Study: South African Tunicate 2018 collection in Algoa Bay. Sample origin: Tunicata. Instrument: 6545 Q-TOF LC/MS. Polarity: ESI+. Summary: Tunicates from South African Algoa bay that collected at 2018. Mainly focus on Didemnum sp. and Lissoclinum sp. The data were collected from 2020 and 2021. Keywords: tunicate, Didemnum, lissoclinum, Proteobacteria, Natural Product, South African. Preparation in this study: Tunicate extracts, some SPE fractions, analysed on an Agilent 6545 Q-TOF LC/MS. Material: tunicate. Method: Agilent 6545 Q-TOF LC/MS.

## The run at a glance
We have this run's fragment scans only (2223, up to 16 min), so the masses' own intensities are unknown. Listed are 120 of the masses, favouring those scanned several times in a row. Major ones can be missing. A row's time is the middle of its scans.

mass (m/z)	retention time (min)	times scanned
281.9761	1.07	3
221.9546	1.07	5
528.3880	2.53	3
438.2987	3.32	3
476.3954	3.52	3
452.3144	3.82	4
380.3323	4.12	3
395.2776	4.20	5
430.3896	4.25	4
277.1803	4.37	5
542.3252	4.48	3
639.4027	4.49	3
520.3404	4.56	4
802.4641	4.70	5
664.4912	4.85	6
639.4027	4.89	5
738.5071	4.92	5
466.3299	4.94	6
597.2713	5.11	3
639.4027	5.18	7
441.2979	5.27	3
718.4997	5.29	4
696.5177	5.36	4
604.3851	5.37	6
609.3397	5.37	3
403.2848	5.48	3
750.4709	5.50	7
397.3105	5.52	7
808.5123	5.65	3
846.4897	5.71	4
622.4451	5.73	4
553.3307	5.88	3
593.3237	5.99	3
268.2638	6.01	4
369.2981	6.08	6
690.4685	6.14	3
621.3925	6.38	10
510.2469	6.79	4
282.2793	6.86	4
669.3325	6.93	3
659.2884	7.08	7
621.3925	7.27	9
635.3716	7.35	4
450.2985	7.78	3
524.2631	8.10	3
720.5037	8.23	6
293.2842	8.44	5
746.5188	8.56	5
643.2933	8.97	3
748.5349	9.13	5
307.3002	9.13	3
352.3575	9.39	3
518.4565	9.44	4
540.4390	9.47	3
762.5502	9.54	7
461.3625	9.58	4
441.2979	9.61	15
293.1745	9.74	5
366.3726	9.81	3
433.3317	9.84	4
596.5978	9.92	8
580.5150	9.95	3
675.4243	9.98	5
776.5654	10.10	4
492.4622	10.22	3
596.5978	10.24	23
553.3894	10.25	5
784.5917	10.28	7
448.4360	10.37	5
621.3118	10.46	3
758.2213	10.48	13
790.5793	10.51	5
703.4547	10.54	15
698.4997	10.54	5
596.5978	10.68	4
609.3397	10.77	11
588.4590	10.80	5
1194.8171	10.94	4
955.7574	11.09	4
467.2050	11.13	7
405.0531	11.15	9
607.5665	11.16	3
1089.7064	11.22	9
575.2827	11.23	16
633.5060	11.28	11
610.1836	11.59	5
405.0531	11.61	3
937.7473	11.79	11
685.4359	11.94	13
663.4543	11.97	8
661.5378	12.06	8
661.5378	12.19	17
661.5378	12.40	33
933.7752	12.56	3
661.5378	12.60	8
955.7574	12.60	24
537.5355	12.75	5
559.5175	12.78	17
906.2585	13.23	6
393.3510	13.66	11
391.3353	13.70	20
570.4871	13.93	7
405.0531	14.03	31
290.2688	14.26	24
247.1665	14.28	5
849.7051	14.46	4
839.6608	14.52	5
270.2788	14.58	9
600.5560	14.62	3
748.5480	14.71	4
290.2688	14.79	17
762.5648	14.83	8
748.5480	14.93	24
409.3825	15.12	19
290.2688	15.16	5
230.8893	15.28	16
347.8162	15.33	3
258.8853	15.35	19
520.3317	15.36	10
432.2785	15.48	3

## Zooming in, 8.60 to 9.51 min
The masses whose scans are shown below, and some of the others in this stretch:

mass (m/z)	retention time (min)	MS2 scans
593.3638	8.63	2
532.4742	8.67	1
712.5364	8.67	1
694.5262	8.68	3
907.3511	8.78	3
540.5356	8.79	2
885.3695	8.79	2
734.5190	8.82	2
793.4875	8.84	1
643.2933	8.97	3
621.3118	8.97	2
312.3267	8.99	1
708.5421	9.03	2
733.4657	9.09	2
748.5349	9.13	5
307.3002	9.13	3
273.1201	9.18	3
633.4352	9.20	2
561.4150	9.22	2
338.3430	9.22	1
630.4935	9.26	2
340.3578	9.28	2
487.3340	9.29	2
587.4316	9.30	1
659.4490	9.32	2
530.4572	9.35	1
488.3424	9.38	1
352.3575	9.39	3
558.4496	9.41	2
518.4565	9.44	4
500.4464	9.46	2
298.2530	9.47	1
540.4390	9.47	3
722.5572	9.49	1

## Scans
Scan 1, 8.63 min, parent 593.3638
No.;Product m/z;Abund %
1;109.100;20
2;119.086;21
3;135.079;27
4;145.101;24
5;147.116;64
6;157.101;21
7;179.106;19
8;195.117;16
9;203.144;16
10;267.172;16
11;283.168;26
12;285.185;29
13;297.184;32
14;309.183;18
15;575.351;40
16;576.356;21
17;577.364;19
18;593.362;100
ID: Neutral losses: H2O to 575.351. Candidate ion formulas, none certain: C40H49O4+, score 0.86. Under C40H49O4+: fragment formulas: 575.351 C40H47O3+, 309.183 C21H25O2+, 297.184 C20H25O2+, 285.185 C19H25O2+, 283.168 C19H23O2+, 203.144 C14H19O+, 195.117 C15H15+, 179.106 C11H15O2+, 157.101 C12H13+, 147.116 C11H15+, 145.101 C11H13+, 119.086 C9H11+, 109.100 C8H13+.

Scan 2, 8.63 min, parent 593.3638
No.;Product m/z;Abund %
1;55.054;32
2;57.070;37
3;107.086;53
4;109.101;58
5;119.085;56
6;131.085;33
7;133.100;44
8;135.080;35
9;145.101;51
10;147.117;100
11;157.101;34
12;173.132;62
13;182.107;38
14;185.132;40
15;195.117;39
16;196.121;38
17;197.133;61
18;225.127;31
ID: Best ion formula, uncertain: C40H49O4+.
Peak formulas, by exact mass:
- m/z 55.054 C4H7+
- m/z 57.070 C4H9+
- m/z 107.086 C8H11+
- m/z 109.101 C8H13+
- m/z 119.085 C9H11+
- m/z 131.085 C10H11+
- m/z 133.100 C10H13+
- m/z 135.080 C9H11O+
- m/z 145.101 C11H13+
- m/z 147.117 C11H15+
- m/z 157.101 C12H13+
- m/z 173.132 C13H17+
- m/z 185.132 C14H17+
- m/z 195.117 C15H15+
- m/z 197.133 C15H17+
- m/z 225.127 C16H17O+

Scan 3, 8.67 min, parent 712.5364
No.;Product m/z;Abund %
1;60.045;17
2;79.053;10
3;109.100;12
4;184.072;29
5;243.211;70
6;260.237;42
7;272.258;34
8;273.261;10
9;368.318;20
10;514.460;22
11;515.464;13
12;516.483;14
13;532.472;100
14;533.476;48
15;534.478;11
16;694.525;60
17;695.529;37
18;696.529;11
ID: Tentatively the lipid HexCer 34:3;O3 (C40H73NO9, [M+H]+).
Peak formulas, by exact mass:
- m/z 60.045 C2H6NO+
- m/z 109.100 C8H13+
- m/z 243.211 C18H27+
- m/z 260.237 C18H30N+
- m/z 272.258 C16H34NO2+
- m/z 514.460 C34H60NO2+ (C6H14O7 lost)
- m/z 515.464 C31H63O5+ (C9H11NO4 lost)
- m/z 532.472 C34H62NO3+ (C6H12O6 lost)
- m/z 694.525 C40H72NO8+ (H2O lost)
- m/z 695.529 C40H73NO8+•

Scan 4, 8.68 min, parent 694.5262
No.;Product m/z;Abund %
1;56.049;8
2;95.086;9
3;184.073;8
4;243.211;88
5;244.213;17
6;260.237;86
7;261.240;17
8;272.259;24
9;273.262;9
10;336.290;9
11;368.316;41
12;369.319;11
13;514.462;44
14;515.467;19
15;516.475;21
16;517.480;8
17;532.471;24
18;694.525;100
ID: Appears at about the same time as scan 3, and the two masses fit one molecule, C40H73NO9, as [M+H]+ there and [M+H-H2O]+ here. Tentatively the lipid HexCer 34:3;O3 (C40H73NO9, [M+H-H2O]+).
Peak formulas, by exact mass:
- m/z 56.049 C3H6N+
- m/z 95.086 C7H11+
- m/z 243.211 C18H27+
- m/z 260.237 C18H30N+
- m/z 272.259 C16H34NO2+
- m/z 336.290 C21H38NO2+
- m/z 368.316 C22H42NO3+
- m/z 514.462 C34H60NO2+ (C6H12O6 lost)
- m/z 532.471 C34H62NO3+ (C6H10O5 lost)
- m/z 694.525 C40H72NO8+ precursor

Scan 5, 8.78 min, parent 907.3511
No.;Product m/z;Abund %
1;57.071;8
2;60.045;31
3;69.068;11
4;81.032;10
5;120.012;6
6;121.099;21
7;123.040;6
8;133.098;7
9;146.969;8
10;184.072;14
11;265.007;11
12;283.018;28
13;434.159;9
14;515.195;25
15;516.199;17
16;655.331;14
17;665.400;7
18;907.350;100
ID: Low-mass fragments fit 60.045 C2H6NO+, 57.071 C4H9+.

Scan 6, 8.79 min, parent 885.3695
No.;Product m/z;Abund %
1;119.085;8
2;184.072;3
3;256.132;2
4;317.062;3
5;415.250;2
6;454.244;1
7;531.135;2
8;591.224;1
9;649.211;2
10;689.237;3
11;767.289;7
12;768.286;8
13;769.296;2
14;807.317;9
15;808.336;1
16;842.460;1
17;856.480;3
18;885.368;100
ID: Not annotated.

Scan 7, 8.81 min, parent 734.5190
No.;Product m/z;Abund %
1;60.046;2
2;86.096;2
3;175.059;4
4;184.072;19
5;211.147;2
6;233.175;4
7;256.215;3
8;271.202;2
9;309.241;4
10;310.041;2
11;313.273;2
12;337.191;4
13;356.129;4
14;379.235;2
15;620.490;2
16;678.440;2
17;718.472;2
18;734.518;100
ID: Low-mass fragments fit 86.096 C5H12N+.

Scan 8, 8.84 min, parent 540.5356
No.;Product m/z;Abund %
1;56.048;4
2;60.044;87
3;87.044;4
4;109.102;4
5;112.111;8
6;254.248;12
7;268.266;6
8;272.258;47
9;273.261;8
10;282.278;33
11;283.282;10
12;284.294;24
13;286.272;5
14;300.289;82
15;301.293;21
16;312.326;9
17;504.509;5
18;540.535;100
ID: Best ion formula, uncertain: C34H70NO3+.
Peak formulas, by exact mass:
- m/z 60.044 C2H6NO+
- m/z 87.044 C4H7O2+
- m/z 109.102 C8H13+
- m/z 254.248 C16H32NO+
- m/z 272.258 C16H34NO2+
- m/z 282.278 C18H36NO+
- m/z 284.294 C18H38NO+
- m/z 300.289 C18H38NO2+
- m/z 312.326 C20H42NO+
- m/z 540.535 C34H70NO3+ precursor

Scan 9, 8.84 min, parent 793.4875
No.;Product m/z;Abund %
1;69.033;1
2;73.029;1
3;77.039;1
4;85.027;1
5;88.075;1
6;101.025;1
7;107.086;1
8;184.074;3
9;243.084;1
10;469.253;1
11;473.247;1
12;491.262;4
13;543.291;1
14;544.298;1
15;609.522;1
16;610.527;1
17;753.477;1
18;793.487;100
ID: Low-mass fragments fit 107.086 C8H11+, 77.039 C6H5+, 73.029 C3H5O2+.

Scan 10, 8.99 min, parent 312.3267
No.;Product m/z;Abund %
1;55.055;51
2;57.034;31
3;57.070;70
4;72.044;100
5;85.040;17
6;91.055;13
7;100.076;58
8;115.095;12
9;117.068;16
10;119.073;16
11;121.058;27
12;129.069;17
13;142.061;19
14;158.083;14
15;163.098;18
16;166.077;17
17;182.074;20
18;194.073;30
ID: Best ion formula, uncertain: C20H42NO+.
Peak formulas, by exact mass:
- m/z 55.055 C4H7+
- m/z 57.034 C3H5O+
- m/z 57.070 C4H9+
- m/z 72.044 C3H6NO+
- m/z 100.076 C5H10NO+

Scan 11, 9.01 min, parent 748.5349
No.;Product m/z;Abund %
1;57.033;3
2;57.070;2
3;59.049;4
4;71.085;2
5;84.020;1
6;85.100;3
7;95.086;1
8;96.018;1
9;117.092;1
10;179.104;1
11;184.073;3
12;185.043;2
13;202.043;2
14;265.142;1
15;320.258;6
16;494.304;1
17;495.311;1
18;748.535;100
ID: Low-mass fragments fit 96.018 C3H2N3O+, 95.086 C7H11+, 85.100 C6H13+, 71.085 C5H11+, 59.049 C3H7O+, 57.070 C4H9+, 57.033 C3H5O+.

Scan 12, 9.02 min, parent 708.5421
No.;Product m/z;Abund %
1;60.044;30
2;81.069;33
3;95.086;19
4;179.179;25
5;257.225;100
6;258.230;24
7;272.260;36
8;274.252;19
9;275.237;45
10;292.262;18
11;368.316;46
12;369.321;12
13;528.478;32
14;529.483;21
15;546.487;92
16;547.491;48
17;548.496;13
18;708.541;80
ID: C41H74NO8+; most likely C41H75NO9 as [M+H-H2O]+. No structure assigned.
Peak formulas, by exact mass:
- m/z 60.044 C2H6NO+
- m/z 81.069 C6H9+
- m/z 95.086 C7H11+
- m/z 179.179 C13H23+
- m/z 257.225 C19H29+
- m/z 274.252 C19H32N+
- m/z 275.237 C19H31O+
- m/z 292.262 C19H34NO+
- m/z 368.316 C22H42NO3+
- m/z 528.478 C35H62NO2+ (C6H12O6 lost)
- m/z 529.483 C32H65O5+ (C9H9NO3 lost)
- m/z 546.487 C35H64NO3+ (C6H10O5 lost)
- m/z 547.491 C32H67O6+ (C9H7NO2 lost)
- m/z 708.541 C41H74NO8+ precursor

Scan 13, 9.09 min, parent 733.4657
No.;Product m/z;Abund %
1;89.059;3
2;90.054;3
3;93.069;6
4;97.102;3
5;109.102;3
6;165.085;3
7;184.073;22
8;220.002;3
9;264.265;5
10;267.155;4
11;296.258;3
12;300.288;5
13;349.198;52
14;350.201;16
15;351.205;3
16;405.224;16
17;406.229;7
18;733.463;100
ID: Low-mass fragments fit 109.102 C8H13+, 93.069 C7H9+, 90.054 C3H8NO2+.

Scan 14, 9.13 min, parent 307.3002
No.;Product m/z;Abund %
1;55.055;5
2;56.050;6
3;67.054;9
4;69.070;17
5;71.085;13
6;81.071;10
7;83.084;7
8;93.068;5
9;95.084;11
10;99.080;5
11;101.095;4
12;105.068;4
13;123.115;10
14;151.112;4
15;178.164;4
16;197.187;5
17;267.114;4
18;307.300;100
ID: Best ion formula, uncertain: C21H39O+.

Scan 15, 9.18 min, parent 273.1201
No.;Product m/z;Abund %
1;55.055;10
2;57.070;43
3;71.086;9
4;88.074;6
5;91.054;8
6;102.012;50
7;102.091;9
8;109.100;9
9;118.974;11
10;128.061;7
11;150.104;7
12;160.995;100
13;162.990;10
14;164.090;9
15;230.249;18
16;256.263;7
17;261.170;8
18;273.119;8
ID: Best ion formula, uncertain: C11H21N4S2+.
Candidates for C11H20N4S2 [M+H]+, with the chance of each:
- 6-(dibutylamino)-1H-1,3,5-triazine-2,4-dithione, CCCCN(CCCC)c1nc(=S)[nH]c(=S)[nH]1: 0.15
- 6-amino-4-(2-ethylhexylsulfanyl)-1H-1,3,5-triazine-2-thione, CCCCC(CC)CSc1nc(N)[nH]c(=S)n1: 0.11
- 6-(octylamino)-1H-1,3,5-triazine-2,4-dithione, CCCCCCCCNc1nc(=S)[nH]c(=S)[nH]1: 0.04
- other: 0.70
Peak formulas, by exact mass:
- m/z 55.055 C4H7+
- m/z 57.070 C4H9+
- m/z 71.086 C5H11+
- m/z 91.054 C7H7+ (C4H14N4S2 lost)
- m/z 118.974 C2H3N2S2+ (C9H18N2 lost)
- m/z 273.119 C11H21N4S2+ precursor

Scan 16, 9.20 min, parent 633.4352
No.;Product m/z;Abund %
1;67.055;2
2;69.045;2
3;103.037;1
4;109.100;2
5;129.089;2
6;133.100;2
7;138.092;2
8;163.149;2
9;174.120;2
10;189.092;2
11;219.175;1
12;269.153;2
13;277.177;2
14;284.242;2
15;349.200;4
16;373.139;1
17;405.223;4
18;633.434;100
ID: Best ion formula, uncertain: C35H62NaO8+. A better scan would help confirm this.

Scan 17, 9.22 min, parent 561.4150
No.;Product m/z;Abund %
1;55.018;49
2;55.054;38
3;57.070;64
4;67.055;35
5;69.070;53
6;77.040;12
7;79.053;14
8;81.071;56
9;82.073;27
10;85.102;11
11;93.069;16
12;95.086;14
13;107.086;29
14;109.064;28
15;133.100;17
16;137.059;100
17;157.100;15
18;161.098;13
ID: Best ion formula, uncertain: C34H57O6+.
Peak formulas, by exact mass:
- m/z 55.018 C3H3O+
- m/z 55.054 C4H7+
- m/z 57.070 C4H9+
- m/z 67.055 C5H7+
- m/z 69.070 C5H9+
- m/z 81.071 C6H9+
- m/z 85.102 C6H13+
- m/z 93.069 C7H9+
- m/z 95.086 C7H11+
- m/z 107.086 C8H11+
- m/z 109.064 C7H9O+
- m/z 133.100 C10H13+
- m/z 137.059 C8H9O2+

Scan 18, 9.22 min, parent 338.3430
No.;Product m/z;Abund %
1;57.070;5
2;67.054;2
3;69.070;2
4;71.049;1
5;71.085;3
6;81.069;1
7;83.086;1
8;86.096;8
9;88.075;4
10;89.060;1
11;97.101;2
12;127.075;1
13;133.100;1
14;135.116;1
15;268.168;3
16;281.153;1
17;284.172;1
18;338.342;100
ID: Best ion formula, uncertain: C22H44NO+. A better scan would help confirm this.
Peak formulas, by exact mass:
- m/z 57.070 C4H9+
- m/z 67.054 C5H7+
- m/z 69.070 C5H9+
- m/z 71.049 C4H7O+
- m/z 71.085 C5H11+
- m/z 83.086 C6H11+
- m/z 86.096 C5H12N+
- m/z 88.075 C4H10NO+
- m/z 97.101 C7H13+
- m/z 338.342 C22H44NO+ precursor

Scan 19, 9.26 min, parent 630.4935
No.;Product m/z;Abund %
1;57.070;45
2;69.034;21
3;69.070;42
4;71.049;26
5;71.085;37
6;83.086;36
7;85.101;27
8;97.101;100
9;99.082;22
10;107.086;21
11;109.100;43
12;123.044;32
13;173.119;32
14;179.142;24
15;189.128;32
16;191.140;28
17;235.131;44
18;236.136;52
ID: Best ion formula, uncertain: C35H68NO8+.
Peak formulas, by exact mass:
- m/z 57.070 C4H9+
- m/z 69.070 C5H9+
- m/z 71.049 C4H7O+
- m/z 71.085 C5H11+
- m/z 83.086 C6H11+
- m/z 85.101 C6H13+
- m/z 97.101 C7H13+
- m/z 107.086 C8H11+
- m/z 123.044 C7H7O2+
- m/z 173.119 C12H15N+•

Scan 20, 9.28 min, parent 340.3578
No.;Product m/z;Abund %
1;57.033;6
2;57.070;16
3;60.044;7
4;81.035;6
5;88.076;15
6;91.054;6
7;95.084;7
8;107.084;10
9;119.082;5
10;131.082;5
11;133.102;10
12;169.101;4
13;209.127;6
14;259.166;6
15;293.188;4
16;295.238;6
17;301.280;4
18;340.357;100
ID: Best ion formula, uncertain: C22H46NO+. May be an in-source fragment.

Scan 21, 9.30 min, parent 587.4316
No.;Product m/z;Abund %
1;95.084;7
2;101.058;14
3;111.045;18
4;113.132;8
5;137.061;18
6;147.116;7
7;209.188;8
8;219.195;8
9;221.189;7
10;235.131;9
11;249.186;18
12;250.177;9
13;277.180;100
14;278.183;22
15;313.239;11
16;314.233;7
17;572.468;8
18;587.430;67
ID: Low-mass fragments fit 147.116 C11H15+, 113.132 C8H17+.

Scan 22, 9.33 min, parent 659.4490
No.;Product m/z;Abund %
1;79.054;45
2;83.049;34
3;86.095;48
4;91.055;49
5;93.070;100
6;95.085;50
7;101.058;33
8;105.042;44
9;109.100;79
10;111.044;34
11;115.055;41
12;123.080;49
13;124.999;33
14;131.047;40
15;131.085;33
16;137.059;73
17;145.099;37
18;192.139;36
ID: Low-mass fragments fit 131.085 C10H11+, 109.100 C8H13+, 95.085 C7H11+, 93.070 C7H9+, 91.055 C7H7+, 79.054 C6H7+.

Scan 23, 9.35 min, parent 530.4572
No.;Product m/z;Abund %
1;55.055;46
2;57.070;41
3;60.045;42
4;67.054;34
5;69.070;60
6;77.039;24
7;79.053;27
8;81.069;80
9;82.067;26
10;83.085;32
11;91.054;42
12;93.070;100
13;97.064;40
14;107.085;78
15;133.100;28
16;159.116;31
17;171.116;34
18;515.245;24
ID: Candidate ion formulas, none certain: C34H60NO3+, score 0.81. The first would be C34H59NO3 as [M+H]+. Under C34H60NO3+: peaks explained: 171.116 C13H15+, 159.116 C12H15+, 107.085 C8H11+, 97.064 C6H9O+, 93.070 C7H9+, 91.054 C7H7+, 83.085 C6H11+, 81.069 C6H9+, 79.053 C6H7+, 77.039 C6H5+, 69.070 C5H9+, 67.054 C5H7+, 60.045 C2H6NO+, 57.070 C4H9+, 55.055 C4H7+.

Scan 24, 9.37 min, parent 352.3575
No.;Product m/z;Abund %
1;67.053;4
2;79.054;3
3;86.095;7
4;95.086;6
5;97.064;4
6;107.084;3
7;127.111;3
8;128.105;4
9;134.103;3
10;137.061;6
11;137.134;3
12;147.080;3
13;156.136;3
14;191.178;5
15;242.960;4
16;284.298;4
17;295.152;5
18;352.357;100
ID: Best ion formula, uncertain: C23H46NO+. A better scan would help confirm this.

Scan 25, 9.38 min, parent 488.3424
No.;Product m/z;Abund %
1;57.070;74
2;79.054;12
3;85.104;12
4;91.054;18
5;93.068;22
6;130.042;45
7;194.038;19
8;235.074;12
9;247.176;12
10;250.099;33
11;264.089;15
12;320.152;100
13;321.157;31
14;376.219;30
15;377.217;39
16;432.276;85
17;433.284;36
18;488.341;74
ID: Low-mass fragments fit 91.054 C7H7+, 79.054 C6H7+, 57.070 C4H9+.

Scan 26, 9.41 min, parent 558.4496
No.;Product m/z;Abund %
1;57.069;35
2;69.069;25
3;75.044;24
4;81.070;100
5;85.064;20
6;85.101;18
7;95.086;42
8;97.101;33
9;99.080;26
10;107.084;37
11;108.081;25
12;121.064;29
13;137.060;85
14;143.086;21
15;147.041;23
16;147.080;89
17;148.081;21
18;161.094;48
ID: Low-mass fragments fit 143.086 C11H11+, 108.081 C7H10N+, 99.080 C6H11O+, 97.101 C7H13+, 95.086 C7H11+, 85.101 C6H13+, 81.070 C6H9+, 75.044 C3H7O2+, 57.069 C4H9+.

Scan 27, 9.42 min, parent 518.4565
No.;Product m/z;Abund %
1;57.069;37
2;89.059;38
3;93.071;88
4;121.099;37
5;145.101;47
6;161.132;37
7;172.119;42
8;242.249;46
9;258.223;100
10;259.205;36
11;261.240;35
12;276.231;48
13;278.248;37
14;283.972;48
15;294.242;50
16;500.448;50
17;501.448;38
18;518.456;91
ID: Best ion formula, uncertain: C33H60NO3+.
Peak formulas, by exact mass:
- m/z 57.069 C4H9+
- m/z 93.071 C7H9+
- m/z 145.101 C11H13+
- m/z 161.132 C12H17+
- m/z 258.223 C18H28N+
- m/z 259.205 C18H27O+
- m/z 276.231 C18H30NO+
- m/z 278.248 C18H32NO+
- m/z 294.242 C18H32NO2+
- m/z 500.448 C33H58NO2+ (H2O lost)
- m/z 518.456 C33H60NO3+ precursor

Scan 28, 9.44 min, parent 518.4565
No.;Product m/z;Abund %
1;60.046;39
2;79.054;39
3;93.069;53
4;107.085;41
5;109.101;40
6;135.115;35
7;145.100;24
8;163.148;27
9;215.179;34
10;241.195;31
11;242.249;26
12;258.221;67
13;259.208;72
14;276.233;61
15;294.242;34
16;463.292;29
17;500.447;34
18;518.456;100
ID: Best ion formula, uncertain: C33H60NO3+.
Peak formulas, by exact mass:
- m/z 79.054 C6H7+
- m/z 93.069 C7H9+
- m/z 107.085 C8H11+
- m/z 109.101 C8H13+
- m/z 145.100 C11H13+
- m/z 163.148 C12H19+
- m/z 215.179 C16H23+
- m/z 241.195 C18H25+
- m/z 242.249 C15H32NO+
- m/z 258.221 C18H28N+
- m/z 276.233 C18H30NO+
- m/z 294.242 C18H32NO2+
- m/z 500.447 C33H58NO2+ (H2O lost)
- m/z 518.456 C33H60NO3+ precursor

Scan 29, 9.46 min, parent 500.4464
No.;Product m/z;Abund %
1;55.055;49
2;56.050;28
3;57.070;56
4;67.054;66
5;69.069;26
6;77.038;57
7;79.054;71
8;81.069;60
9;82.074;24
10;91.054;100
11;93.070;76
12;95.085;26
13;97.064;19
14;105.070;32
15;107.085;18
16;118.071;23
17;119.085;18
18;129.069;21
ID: Best ion formula, uncertain: C33H58NO2+. This ion alone may not settle the call.
Peak formulas, by exact mass:
- m/z 55.055 C4H7+
- m/z 56.050 C3H6N+
- m/z 57.070 C4H9+
- m/z 67.054 C5H7+
- m/z 69.069 C5H9+
- m/z 77.038 C6H5+
- m/z 79.054 C6H7+
- m/z 81.069 C6H9+
- m/z 91.054 C7H7+
- m/z 93.070 C7H9+
- m/z 95.085 C7H11+
- m/z 105.070 C8H9+
- m/z 107.085 C8H11+
- m/z 119.085 C9H11+
- m/z 129.069 C10H9+

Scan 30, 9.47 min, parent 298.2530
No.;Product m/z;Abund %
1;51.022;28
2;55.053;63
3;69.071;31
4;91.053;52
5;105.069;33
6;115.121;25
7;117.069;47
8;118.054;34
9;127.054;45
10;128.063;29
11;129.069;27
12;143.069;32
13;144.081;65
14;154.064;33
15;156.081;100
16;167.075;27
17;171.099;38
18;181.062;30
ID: Best ion formula, uncertain: C21H32N+.

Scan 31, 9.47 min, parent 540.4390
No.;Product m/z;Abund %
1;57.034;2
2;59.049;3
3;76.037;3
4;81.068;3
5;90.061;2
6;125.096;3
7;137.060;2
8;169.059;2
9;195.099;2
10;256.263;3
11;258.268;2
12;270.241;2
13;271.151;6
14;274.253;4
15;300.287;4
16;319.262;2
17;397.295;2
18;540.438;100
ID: Best ion formula, uncertain: C33H59NNaO3+. This ion alone may not settle the call.
Peak formulas, by exact mass:
- m/z 57.034 C3H5O+
- m/z 59.049 C3H7O+
- m/z 125.096 C8H13O+
- m/z 137.060 C8H9O2+
- m/z 195.099 C9H16NaO3+
- m/z 256.263 C16H34NO+
- m/z 270.241 C16H32NO2+
- m/z 274.253 C19H32N+
- m/z 397.295 C24H40NNaO2+•
- m/z 540.438 C33H59NNaO3+ precursor

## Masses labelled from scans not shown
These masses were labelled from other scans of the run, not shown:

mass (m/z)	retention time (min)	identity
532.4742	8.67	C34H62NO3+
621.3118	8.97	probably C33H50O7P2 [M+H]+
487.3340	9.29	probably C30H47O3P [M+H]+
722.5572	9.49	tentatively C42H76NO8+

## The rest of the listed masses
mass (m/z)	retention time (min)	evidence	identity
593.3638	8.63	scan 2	tentatively C40H49O4+
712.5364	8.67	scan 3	tentatively HexCer 34:3;O3, C40H73NO9 [M+H]+
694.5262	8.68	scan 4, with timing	probably [M+H-H2O]+ of the molecule that gives 712.5364 (tentatively HexCer 34:3;O3)
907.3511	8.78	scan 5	not assigned
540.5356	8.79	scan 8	tentatively C34H70NO3+
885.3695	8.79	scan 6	not assigned
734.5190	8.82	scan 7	not assigned
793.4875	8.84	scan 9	not assigned
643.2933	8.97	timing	probably [M+Na]+ of the molecule that gives 621.3118 (C33H50O7P2)
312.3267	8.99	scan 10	tentatively C20H42NO+
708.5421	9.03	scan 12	probably C41H75NO9 [M+H-H2O]+
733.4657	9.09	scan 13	not assigned
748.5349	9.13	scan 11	not assigned
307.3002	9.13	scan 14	tentatively C21H39O+
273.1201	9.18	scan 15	tentatively C11H21N4S2+
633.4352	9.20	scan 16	tentatively C35H62NaO8+
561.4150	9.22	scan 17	tentatively C34H57O6+
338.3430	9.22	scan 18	tentatively C22H44NO+
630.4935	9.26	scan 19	tentatively C35H68NO8+
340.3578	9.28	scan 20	tentatively C22H46NO+
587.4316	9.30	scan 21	not assigned
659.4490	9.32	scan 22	not assigned
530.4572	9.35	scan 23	not assigned
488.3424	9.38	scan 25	not assigned
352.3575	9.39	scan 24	tentatively C23H46NO+
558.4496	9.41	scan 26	not assigned
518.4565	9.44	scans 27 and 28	tentatively C33H60NO3+
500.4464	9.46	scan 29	tentatively C33H58NO2+
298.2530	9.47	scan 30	tentatively C21H32N+
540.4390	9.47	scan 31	tentatively C33H59NNaO3+

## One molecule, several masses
- At 8.67 min, 2 masses probably come from one molecule, tentatively HexCer 34:3;O3 (C40H73NO9): 712.5364 [M+H]+ and 694.5262 [M+H-H2O]+.
- At 8.97 min, 2 masses probably come from one molecule, C33H50O7P2: 621.3118 [M+H]+ and 643.2933 [M+Na]+.